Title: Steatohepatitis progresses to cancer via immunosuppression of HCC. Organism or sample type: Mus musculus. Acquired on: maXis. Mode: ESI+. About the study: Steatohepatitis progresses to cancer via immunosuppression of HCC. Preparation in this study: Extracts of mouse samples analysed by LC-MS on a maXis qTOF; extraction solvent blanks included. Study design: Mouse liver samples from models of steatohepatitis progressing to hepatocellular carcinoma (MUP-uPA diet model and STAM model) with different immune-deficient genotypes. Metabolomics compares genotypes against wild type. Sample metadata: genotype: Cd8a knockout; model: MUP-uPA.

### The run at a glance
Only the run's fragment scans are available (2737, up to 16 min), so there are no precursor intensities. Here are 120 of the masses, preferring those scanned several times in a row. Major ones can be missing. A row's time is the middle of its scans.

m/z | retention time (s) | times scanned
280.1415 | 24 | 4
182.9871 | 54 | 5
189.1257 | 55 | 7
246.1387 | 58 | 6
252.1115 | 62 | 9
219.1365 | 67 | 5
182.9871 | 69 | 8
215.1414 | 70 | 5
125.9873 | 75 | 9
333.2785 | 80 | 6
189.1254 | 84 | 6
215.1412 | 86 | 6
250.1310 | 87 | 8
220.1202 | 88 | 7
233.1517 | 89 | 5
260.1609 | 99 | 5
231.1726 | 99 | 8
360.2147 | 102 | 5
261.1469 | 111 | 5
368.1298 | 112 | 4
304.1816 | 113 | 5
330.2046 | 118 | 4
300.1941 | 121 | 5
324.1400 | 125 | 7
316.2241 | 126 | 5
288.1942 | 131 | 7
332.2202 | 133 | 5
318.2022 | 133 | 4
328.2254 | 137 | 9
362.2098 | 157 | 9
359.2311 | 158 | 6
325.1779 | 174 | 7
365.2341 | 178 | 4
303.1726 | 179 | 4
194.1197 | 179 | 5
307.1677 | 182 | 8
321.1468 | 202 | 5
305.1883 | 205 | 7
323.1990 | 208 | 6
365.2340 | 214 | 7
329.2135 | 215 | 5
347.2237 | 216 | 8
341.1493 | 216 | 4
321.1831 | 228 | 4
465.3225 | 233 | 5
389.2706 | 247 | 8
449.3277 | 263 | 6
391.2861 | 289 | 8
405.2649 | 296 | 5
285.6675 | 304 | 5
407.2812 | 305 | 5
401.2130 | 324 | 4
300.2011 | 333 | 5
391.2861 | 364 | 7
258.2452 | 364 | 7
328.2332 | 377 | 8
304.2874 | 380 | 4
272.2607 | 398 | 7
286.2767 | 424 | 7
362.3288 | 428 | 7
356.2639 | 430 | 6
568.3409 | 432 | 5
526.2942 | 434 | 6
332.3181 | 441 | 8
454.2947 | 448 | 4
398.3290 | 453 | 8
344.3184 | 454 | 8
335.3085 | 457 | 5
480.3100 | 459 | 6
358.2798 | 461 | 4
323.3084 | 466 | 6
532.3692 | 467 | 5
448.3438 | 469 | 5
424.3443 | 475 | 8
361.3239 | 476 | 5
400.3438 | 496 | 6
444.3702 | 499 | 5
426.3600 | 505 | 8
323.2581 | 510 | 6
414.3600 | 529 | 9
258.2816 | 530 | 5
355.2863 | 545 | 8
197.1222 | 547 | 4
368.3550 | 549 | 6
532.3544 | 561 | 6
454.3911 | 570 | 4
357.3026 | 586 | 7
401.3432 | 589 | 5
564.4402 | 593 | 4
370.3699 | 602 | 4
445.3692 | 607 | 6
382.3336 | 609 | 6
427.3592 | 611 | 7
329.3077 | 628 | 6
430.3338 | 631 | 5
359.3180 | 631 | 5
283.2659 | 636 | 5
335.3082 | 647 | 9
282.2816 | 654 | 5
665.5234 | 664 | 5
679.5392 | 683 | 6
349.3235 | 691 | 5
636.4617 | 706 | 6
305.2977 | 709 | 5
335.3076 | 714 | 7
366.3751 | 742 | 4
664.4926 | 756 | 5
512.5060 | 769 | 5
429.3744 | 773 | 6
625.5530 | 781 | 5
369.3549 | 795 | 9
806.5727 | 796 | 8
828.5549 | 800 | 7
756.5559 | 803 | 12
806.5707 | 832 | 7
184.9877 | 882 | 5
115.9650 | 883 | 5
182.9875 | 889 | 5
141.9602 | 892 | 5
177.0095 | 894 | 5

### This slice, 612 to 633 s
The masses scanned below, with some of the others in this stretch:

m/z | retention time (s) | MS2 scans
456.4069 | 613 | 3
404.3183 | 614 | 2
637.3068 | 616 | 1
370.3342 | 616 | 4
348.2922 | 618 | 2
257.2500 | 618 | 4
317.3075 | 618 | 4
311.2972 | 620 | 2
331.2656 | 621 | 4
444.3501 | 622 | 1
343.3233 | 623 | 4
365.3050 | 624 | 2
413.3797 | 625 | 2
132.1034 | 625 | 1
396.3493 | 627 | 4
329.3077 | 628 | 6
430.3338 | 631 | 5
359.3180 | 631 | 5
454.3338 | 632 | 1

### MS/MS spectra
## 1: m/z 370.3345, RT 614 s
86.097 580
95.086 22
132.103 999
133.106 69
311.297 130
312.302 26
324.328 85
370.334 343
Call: [M+H]+ of Leu-C16:0 (C22H43NO3); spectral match. CCCCCCCCCCCCCCCC(=O)NC(CC(C)C)C(=O)O Chain, branch and double-bond positions are not determined.
Assigned peaks:
86.097 = C5H12N+
95.086 = C7H11+
132.103 = C6H14NO2+
324.328 = C21H42NO+ (CH2O2 lost)
370.334 = precursor

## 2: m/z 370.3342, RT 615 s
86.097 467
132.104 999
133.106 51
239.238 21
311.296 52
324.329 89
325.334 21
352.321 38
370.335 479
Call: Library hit: Leu-C16:0; C22H43NO3; [M+H]+; CCCCCCCCCCCCCCCC(=O)NC(CC(C)C)C(=O)O. The spectrum does not place double bonds or branches.
Assigned peaks:
86.097 = C5H12N+
132.104 = C6H14NO2+
239.238 = C16H31O+ (C6H13NO2 lost)
324.329 = C21H42NO+ (CH2O2 lost)
352.321 = C22H42NO2+ (H2O lost)
370.335 = precursor

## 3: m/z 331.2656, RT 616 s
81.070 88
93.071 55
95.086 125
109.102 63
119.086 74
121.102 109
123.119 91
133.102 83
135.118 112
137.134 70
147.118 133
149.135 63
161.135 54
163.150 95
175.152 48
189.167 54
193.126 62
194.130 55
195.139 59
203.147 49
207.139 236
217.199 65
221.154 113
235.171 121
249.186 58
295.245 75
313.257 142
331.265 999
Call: The ion is C22H35O2+. (p = 1.00).
Assigned peaks:
81.070 = C6H9+
93.071 = C7H9+
95.086 = C7H11+
109.102 = C8H13+
119.086 = C9H11+
121.102 = C9H13+
123.119 = C9H15+
133.102 = C10H13+ (C12H22O2 lost)
135.118 = C10H15+ (C12H20O2 lost)
137.134 = C10H17+ (C12H18O2 lost)
147.118 = C11H15+ (C11H20O2 lost)
149.135 = C11H17+ (C11H18O2 lost)
161.135 = C12H17+ (C10H18O2 lost)
163.150 = C12H19+ (C10H16O2 lost)
189.167 = C14H21+ (C8H14O2 lost)
193.126 = C12H17O2+ (C10H18 lost)
195.139 = C12H19O2+ (C10H16 lost)
207.139 = C13H19O2+ (C9H16 lost)
217.199 = C16H25+ (C6H10O2 lost)
221.154 = C14H21O2+ (C8H14 lost)
235.171 = C15H23O2+ (C7H12 lost)
249.186 = C16H25O2+ (C6H10 lost)
295.245 = C22H31+ (2 H2O lost)
313.257 = C22H33O+ (H2O lost)
331.265 = precursor

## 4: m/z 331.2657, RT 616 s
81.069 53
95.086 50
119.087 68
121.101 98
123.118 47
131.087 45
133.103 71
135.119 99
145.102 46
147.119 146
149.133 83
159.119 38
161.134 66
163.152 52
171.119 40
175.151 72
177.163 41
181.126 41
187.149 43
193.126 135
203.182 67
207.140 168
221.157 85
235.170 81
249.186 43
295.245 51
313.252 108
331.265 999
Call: The ion is C22H35O2+. (p = 1.00).
Assigned peaks:
81.069 = C6H9+
95.086 = C7H11+
119.087 = C9H11+
121.101 = C9H13+
123.118 = C9H15+
131.087 = C10H11+
133.103 = C10H13+ (C12H22O2 lost)
135.119 = C10H15+ (C12H20O2 lost)
145.102 = C11H13+ (C11H22O2 lost)
147.119 = C11H15+ (C11H20O2 lost)
149.133 = C11H17+ (C11H18O2 lost)
159.119 = C12H15+ (C10H20O2 lost)
161.134 = C12H17+ (C10H18O2 lost)
171.119 = C13H15+ (C9H20O2 lost)
175.151 = C13H19+ (C9H16O2 lost)
177.163 = C13H21+ (C9H14O2 lost)
181.126 = C11H17O2+ (C11H18 lost)
187.149 = C14H19+ (C8H16O2 lost)
193.126 = C12H17O2+ (C10H18 lost)
203.182 = C15H23+ (C7H12O2 lost)
207.140 = C13H19O2+ (C9H16 lost)
221.157 = C14H21O2+ (C8H14 lost)
235.170 = C15H23O2+ (C7H12 lost)
249.186 = C16H25O2+ (C6H10 lost)
295.245 = C22H31+ (2 H2O lost)
313.252 = C22H33O+ (H2O lost)
331.265 = precursor

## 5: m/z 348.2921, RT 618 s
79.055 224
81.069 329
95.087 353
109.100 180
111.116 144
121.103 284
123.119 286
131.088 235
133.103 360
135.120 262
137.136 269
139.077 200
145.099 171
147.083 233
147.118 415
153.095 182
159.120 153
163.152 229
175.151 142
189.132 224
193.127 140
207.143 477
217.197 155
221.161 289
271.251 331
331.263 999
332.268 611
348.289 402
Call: Best ion formula, uncertain: C22H38NO2+. (p = 0.86).
Assigned peaks:
79.055 = C6H7+
81.069 = C6H9+
95.087 = C7H11+
109.100 = C8H13+
111.116 = C8H15+
121.103 = C9H13+
123.119 = C9H15+
131.088 = C10H11+
133.103 = C10H13+
139.077 = C8H11O2+
147.083 = C10H11O+
147.118 = C11H15+
175.151 = C13H19+ (C9H19NO2 lost)
217.197 = C16H25+ (C6H13NO2 lost)
331.263 = C22H35O2+ (NH3 lost)
348.289 = precursor

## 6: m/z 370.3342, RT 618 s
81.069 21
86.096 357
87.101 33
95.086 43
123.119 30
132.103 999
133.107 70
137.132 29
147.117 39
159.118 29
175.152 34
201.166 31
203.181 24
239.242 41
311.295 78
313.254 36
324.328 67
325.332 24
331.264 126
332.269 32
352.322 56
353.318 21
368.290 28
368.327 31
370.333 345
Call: Ion C22H44NO3+, likely [M+H]+ of C22H43NO3; structure open. (p = 0.94). Class: Carboxylic acids and derivatives.
Candidates for C22H43NO3 [M+H]+, with the chance of each:
Leu-C16:0, CCCCCCCCCCCCCCCC(=O)NC(CC(C)C)C(=O)O (0.38)
N-Palmitoyl isoleucine, CCCCCCCCCCCCCCCC(=O)NC(C(=O)O)C(C)CC (0.15)
none of these (0.47)
Assigned peaks:
86.096 = C5H12N+
95.086 = C7H11+
132.103 = C6H14NO2+
311.295 = C20H39O2+ (C2H5NO lost)
324.328 = C21H42NO+ (CH2O2 lost)
352.322 = C22H42NO2+ (H2O lost)
370.333 = precursor

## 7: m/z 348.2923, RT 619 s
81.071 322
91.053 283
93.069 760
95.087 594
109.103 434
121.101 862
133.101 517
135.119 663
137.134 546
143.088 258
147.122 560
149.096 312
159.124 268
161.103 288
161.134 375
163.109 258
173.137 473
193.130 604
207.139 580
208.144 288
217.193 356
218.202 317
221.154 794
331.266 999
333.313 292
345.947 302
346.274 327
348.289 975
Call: The ion is C22H38NO2+. (p = 0.91).
Assigned peaks:
81.071 = C6H9+
91.053 = C7H7+
93.069 = C7H9+
95.087 = C7H11+
109.103 = C8H13+
121.101 = C9H13+
133.101 = C10H13+
135.119 = C10H15+
137.134 = C10H17+
143.088 = C11H11+
149.096 = C10H13O+ (C12H25NO lost)
161.134 = C12H17+ (C10H21NO2 lost)
207.139 = C13H19O2+ (C9H19N lost)
221.154 = C14H21O2+ (C8H17N lost)
331.266 = C22H35O2+ (NH3 lost)
348.289 = precursor

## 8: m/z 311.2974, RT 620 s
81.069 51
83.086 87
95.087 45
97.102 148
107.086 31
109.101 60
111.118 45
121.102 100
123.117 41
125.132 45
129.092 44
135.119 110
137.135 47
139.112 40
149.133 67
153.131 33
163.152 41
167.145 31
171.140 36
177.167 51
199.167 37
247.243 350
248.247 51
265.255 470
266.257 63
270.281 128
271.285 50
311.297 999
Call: Ion C20H39O2+, likely [M+H]+ of C20H38O2; structure open. (p = 0.96). Class: Fatty Acyls.
Assigned peaks:
81.069 = C6H9+
83.086 = C6H11+
95.087 = C7H11+
97.102 = C7H13+
107.086 = C8H11+
109.101 = C8H13+
111.118 = C8H15+
121.102 = C9H13+
123.117 = C9H15+ (C11H24O2 lost)
125.132 = C9H17+ (C11H22O2 lost)
129.092 = C7H13O2+ (C13H26 lost)
135.119 = C10H15+
137.135 = C10H17+ (C10H22O2 lost)
139.112 = C9H15O+ (C11H24O lost)
149.133 = C11H17+
167.145 = C11H19O+ (C9H20O lost)
171.140 = C10H19O2+ (C10H20 lost)
247.243 = C18H31+
265.255 = C18H33O+ (C2H6O lost)
311.297 = precursor

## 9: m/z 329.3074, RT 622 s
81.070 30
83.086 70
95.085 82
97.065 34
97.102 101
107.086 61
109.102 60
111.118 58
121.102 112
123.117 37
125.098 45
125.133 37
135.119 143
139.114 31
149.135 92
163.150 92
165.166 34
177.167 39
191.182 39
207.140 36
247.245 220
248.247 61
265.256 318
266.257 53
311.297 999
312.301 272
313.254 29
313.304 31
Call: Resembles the [M+H]+ spectrum of MG 18:1 (m/z 357.2999); the precursor differs by -CO. Ion C20H41O3+, neutral C20H40O3. The link is tentative.
Assigned peaks:
81.070 = C6H9+
83.086 = C6H11+
95.085 = C7H11+
97.065 = C6H9O+
97.102 = C7H13+
107.086 = C8H11+
109.102 = C8H13+
111.118 = C8H15+
121.102 = C9H13+
123.117 = C9H15+
125.098 = C8H13O+
125.133 = C9H17+
135.119 = C10H15+
139.114 = C9H15O+
149.135 = C11H17+
163.150 = C12H19+
165.166 = C12H21+
247.245 = C18H31+
265.256 = C18H33O+
311.297 = C20H39O2+ (H2O lost)

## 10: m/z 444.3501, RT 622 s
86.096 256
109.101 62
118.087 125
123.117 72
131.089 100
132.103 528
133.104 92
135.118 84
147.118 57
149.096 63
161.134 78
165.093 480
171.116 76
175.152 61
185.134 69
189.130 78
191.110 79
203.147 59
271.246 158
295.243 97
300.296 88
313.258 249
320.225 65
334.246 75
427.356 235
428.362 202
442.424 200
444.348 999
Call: Best ion formula, uncertain: C28H46NO3+. (p = 0.84).
Assigned peaks:
86.096 = C5H12N+
109.101 = C8H13+
118.087 = C5H12NO2+
123.117 = C9H15+
132.103 = C6H14NO2+
135.118 = C10H15+
147.118 = C11H15+
149.096 = C10H13O+
161.134 = C12H17+
165.093 = C10H13O2+
185.134 = C14H17+
189.130 = C13H17O+
191.110 = C12H15O2+
271.246 = C20H31+ (C8H15NO3 lost)
295.243 = C22H31+ (C6H15NO3 lost)
313.258 = C22H33O+ (C6H13NO2 lost)
320.225 = C19H30NO3+ (C9H16 lost)
444.348 = precursor

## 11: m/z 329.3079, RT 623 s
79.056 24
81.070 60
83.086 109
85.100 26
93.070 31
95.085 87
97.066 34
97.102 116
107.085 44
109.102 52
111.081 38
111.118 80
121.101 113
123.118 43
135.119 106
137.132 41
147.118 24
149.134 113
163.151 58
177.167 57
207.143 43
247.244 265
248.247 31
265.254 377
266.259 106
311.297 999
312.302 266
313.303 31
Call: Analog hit: Methyl 12-hydroxyoctadecanoate | CCCCCCC(O)CCCCCCCCCCC(=O)OC | [M+H]+ | delta +14.0157 | +CH2. That gives C20H40O3 ([M+H]+). Most simply one more CH2 (methylated form or homolog), position undetermined. Treat the relationship as a lead only.
Assigned peaks:
81.070 = C6H9+
83.086 = C6H11+
85.100 = C6H13+
95.085 = C7H11+
97.066 = C6H9O+
97.102 = C7H13+
107.085 = C8H11+
109.102 = C8H13+
111.081 = C7H11O+
111.118 = C8H15+
121.101 = C9H13+
123.118 = C9H15+
135.119 = C10H15+
137.132 = C10H17+
149.134 = C11H17+
177.167 = C13H21+
247.244 = C18H31+
265.254 = C18H33O+
311.297 = C20H39O2+ (H2O lost)

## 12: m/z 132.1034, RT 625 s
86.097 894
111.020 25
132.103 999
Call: The ion is C6H14NO2+. (p = 0.92). Class: Carboxylic acids and derivatives. May be an in-source fragment.
Assigned peaks:
86.097 = C5H12N+ (CH2O2 lost)
132.103 = precursor

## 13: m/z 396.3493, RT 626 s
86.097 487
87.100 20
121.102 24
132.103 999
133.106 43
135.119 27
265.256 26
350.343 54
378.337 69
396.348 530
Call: C24H45NO3, seen as [M+H]+: FA 18:1 amide of leucine. Double-bond position and branching are not determined. Compound class: N-acyl amide.
Assigned peaks:
86.097 = C5H12N+
121.102 = C9H13+
132.103 = C6H14NO2+
135.119 = C10H15+
265.256 = C18H33O+ (C6H13NO2 lost)
350.343 = C23H44NO+ (CH2O2 lost)
396.348 = precursor

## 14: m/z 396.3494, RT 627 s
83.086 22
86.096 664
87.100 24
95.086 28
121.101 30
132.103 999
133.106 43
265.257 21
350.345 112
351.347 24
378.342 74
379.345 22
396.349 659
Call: FA 18:1 amide of leucine, C24H45NO3, [M+H]+ (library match). Compound class: N-acyl amide.
Assigned peaks:
86.096 = C5H12N+
132.103 = C6H14NO2+
350.345 = C23H44NO+ (CH2O2 lost)
378.342 = C24H44NO2+ (H2O lost)
396.349 = precursor

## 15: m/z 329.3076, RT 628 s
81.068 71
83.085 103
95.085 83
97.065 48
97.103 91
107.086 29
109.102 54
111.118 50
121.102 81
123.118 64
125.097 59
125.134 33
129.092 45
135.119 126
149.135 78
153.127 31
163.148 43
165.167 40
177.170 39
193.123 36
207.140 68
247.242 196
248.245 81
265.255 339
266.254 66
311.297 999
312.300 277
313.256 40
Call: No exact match. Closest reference: Methyl 12-hydroxyoctadecanoate, CCCCCCC(O)CCCCCCCCCCC(=O)OC ([M+H]+ 315.2894), shifted by +14.0157 (+CH2). Formula C20H40O3, [M+H]+. The scaffold is a hypothesis.
Assigned peaks:
83.085 = C6H11+
95.085 = C7H11+
97.065 = C6H9O+
97.103 = C7H13+
107.086 = C8H11+
109.102 = C8H13+
111.118 = C8H15+
121.102 = C9H13+
123.118 = C9H15+
125.097 = C8H13O+
125.134 = C9H17+
129.092 = C7H13O2+
135.119 = C10H15+
149.135 = C11H17+
153.127 = C10H17O+
163.148 = C12H19+
165.167 = C12H21+
247.242 = C18H31+
265.255 = C18H33O+
311.297 = C20H39O2+ (H2O lost)

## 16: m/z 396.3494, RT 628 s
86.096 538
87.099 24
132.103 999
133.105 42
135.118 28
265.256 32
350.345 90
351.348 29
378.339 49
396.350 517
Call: [M+H]+ of FA 18:1 amide of leucine, C24H45NO3; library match, given at the level the spectrum supports. The chain is known only by its carbons and double bonds. Compound class: N-acyl amide.
Assigned peaks:
86.096 = C5H12N+
132.103 = C6H14NO2+
350.345 = C23H44NO+ (CH2O2 lost)
378.339 = C24H44NO2+ (H2O lost)
396.350 = precursor

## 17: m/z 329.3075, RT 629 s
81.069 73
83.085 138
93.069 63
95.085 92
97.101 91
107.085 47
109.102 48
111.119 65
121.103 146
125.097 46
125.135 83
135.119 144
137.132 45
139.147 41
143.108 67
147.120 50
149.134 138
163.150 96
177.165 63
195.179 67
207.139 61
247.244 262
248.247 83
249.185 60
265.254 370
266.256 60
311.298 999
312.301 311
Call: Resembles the [M+H]+ spectrum of Methyl 12-hydroxyoctadecanoate (CCCCCCC(O)CCCCCCCCCCC(=O)OC, m/z 315.2894); the precursor differs by +CH2. That gives C20H40O3 ([M+H]+). Treat the relationship as a lead only.
Assigned peaks:
81.069 = C6H9+
83.085 = C6H11+
95.085 = C7H11+
97.101 = C7H13+
107.085 = C8H11+
109.102 = C8H13+
111.119 = C8H15+
121.103 = C9H13+
125.097 = C8H13O+
125.135 = C9H17+
135.119 = C10H15+
137.132 = C10H17+
143.108 = C8H15O2+ (C12H26O lost)
149.134 = C11H17+
163.150 = C12H19+
177.165 = C13H21+
247.244 = C18H31+
265.254 = C18H33O+
311.298 = C20H39O2+ (H2O lost)

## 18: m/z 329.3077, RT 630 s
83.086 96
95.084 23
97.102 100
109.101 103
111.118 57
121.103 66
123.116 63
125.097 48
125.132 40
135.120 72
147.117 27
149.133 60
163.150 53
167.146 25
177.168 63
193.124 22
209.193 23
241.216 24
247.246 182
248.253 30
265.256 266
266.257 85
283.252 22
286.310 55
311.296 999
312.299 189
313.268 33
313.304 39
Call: Ion C20H41O3+, likely [M+H]+ of C20H40O3; structure open. (p = 0.97). Class: Fatty Acyls.
Candidates for C20H40O3 [M+H]+, with the chance of each:
ethyl 12-hydroxyoctadecanoate, CCCCCCC(O)CCCCCCCCCCC(=O)OCC (0.09)
ethyl 10-hydroxyoctadecanoate, CCCCCCCCC(O)CCCCCCCCC(=O)OCC (0.07)
ethyl 9-hydroxyoctadecanoate, CCCCCCCCCC(O)CCCCCCCC(=O)OCC (0.06)
none of these (0.78)
Assigned peaks:
83.086 = C6H11+
97.102 = C7H13+
109.101 = C8H13+
111.118 = C8H15+
121.103 = C9H13+
123.116 = C9H15+
125.097 = C8H13O+
125.132 = C9H17+
135.120 = C10H15+
149.133 = C11H17+
163.150 = C12H19+
247.246 = C18H31+
265.256 = C18H33O+
311.296 = C20H39O2+ (H2O lost)

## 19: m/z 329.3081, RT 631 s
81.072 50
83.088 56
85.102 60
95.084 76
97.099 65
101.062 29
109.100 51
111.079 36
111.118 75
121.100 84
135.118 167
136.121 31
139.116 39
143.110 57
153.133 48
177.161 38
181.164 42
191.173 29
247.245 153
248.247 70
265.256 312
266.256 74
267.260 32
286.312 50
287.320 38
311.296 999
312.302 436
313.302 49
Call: Ion C20H41O3+, likely [M+H]+ of C20H40O3; structure open. (p = 0.97). Class: Fatty Acyls.
Candidates for C20H40O3 [M+H]+, with the chance of each:
ethyl 12-hydroxyoctadecanoate, CCCCCCC(O)CCCCCCCCCCC(=O)OCC (0.09)
ethyl 10-hydroxyoctadecanoate, CCCCCCCCC(O)CCCCCCCCC(=O)OCC (0.07)
ethyl 9-hydroxyoctadecanoate, CCCCCCCCCC(O)CCCCCCCC(=O)OCC (0.06)
none of these (0.78)
Assigned peaks:
81.072 = C6H9+
83.088 = C6H11+
85.102 = C6H13+
109.100 = C8H13+
111.118 = C8H15+
135.118 = C10H15+
143.110 = C8H15O2+ (C12H26O lost)
247.245 = C18H31+
265.256 = C18H33O+
311.296 = C20H39O2+ (H2O lost)

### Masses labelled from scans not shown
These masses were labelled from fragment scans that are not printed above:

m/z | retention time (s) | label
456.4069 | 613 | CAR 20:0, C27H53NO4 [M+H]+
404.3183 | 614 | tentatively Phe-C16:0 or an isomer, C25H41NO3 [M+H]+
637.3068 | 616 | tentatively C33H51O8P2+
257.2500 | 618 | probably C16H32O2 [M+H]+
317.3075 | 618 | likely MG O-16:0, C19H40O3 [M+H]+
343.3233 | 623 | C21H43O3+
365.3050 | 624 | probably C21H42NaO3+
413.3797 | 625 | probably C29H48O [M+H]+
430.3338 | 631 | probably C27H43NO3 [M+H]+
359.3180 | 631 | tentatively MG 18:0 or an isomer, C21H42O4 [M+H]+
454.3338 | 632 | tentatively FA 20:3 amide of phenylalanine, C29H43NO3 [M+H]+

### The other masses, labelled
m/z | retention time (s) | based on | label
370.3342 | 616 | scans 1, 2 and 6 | putatively Leu-C16:0 or an isomer, C22H43NO3 [M+H]+
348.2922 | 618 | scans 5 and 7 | tentatively C22H38NO2+
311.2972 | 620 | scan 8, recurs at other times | probably C20H38O2 [M+H]+ (perhaps background, or a peak's tail)
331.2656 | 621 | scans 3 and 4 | C22H35O2+
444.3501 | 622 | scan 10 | tentatively C28H46NO3+
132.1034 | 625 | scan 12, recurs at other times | C6H14NO2+ (perhaps background, or a peak's tail)
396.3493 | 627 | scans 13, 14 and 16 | putatively FA 18:1 amide of leucine, C24H45NO3 [M+H]+
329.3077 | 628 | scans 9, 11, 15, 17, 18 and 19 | probably C20H40O3 [M+H]+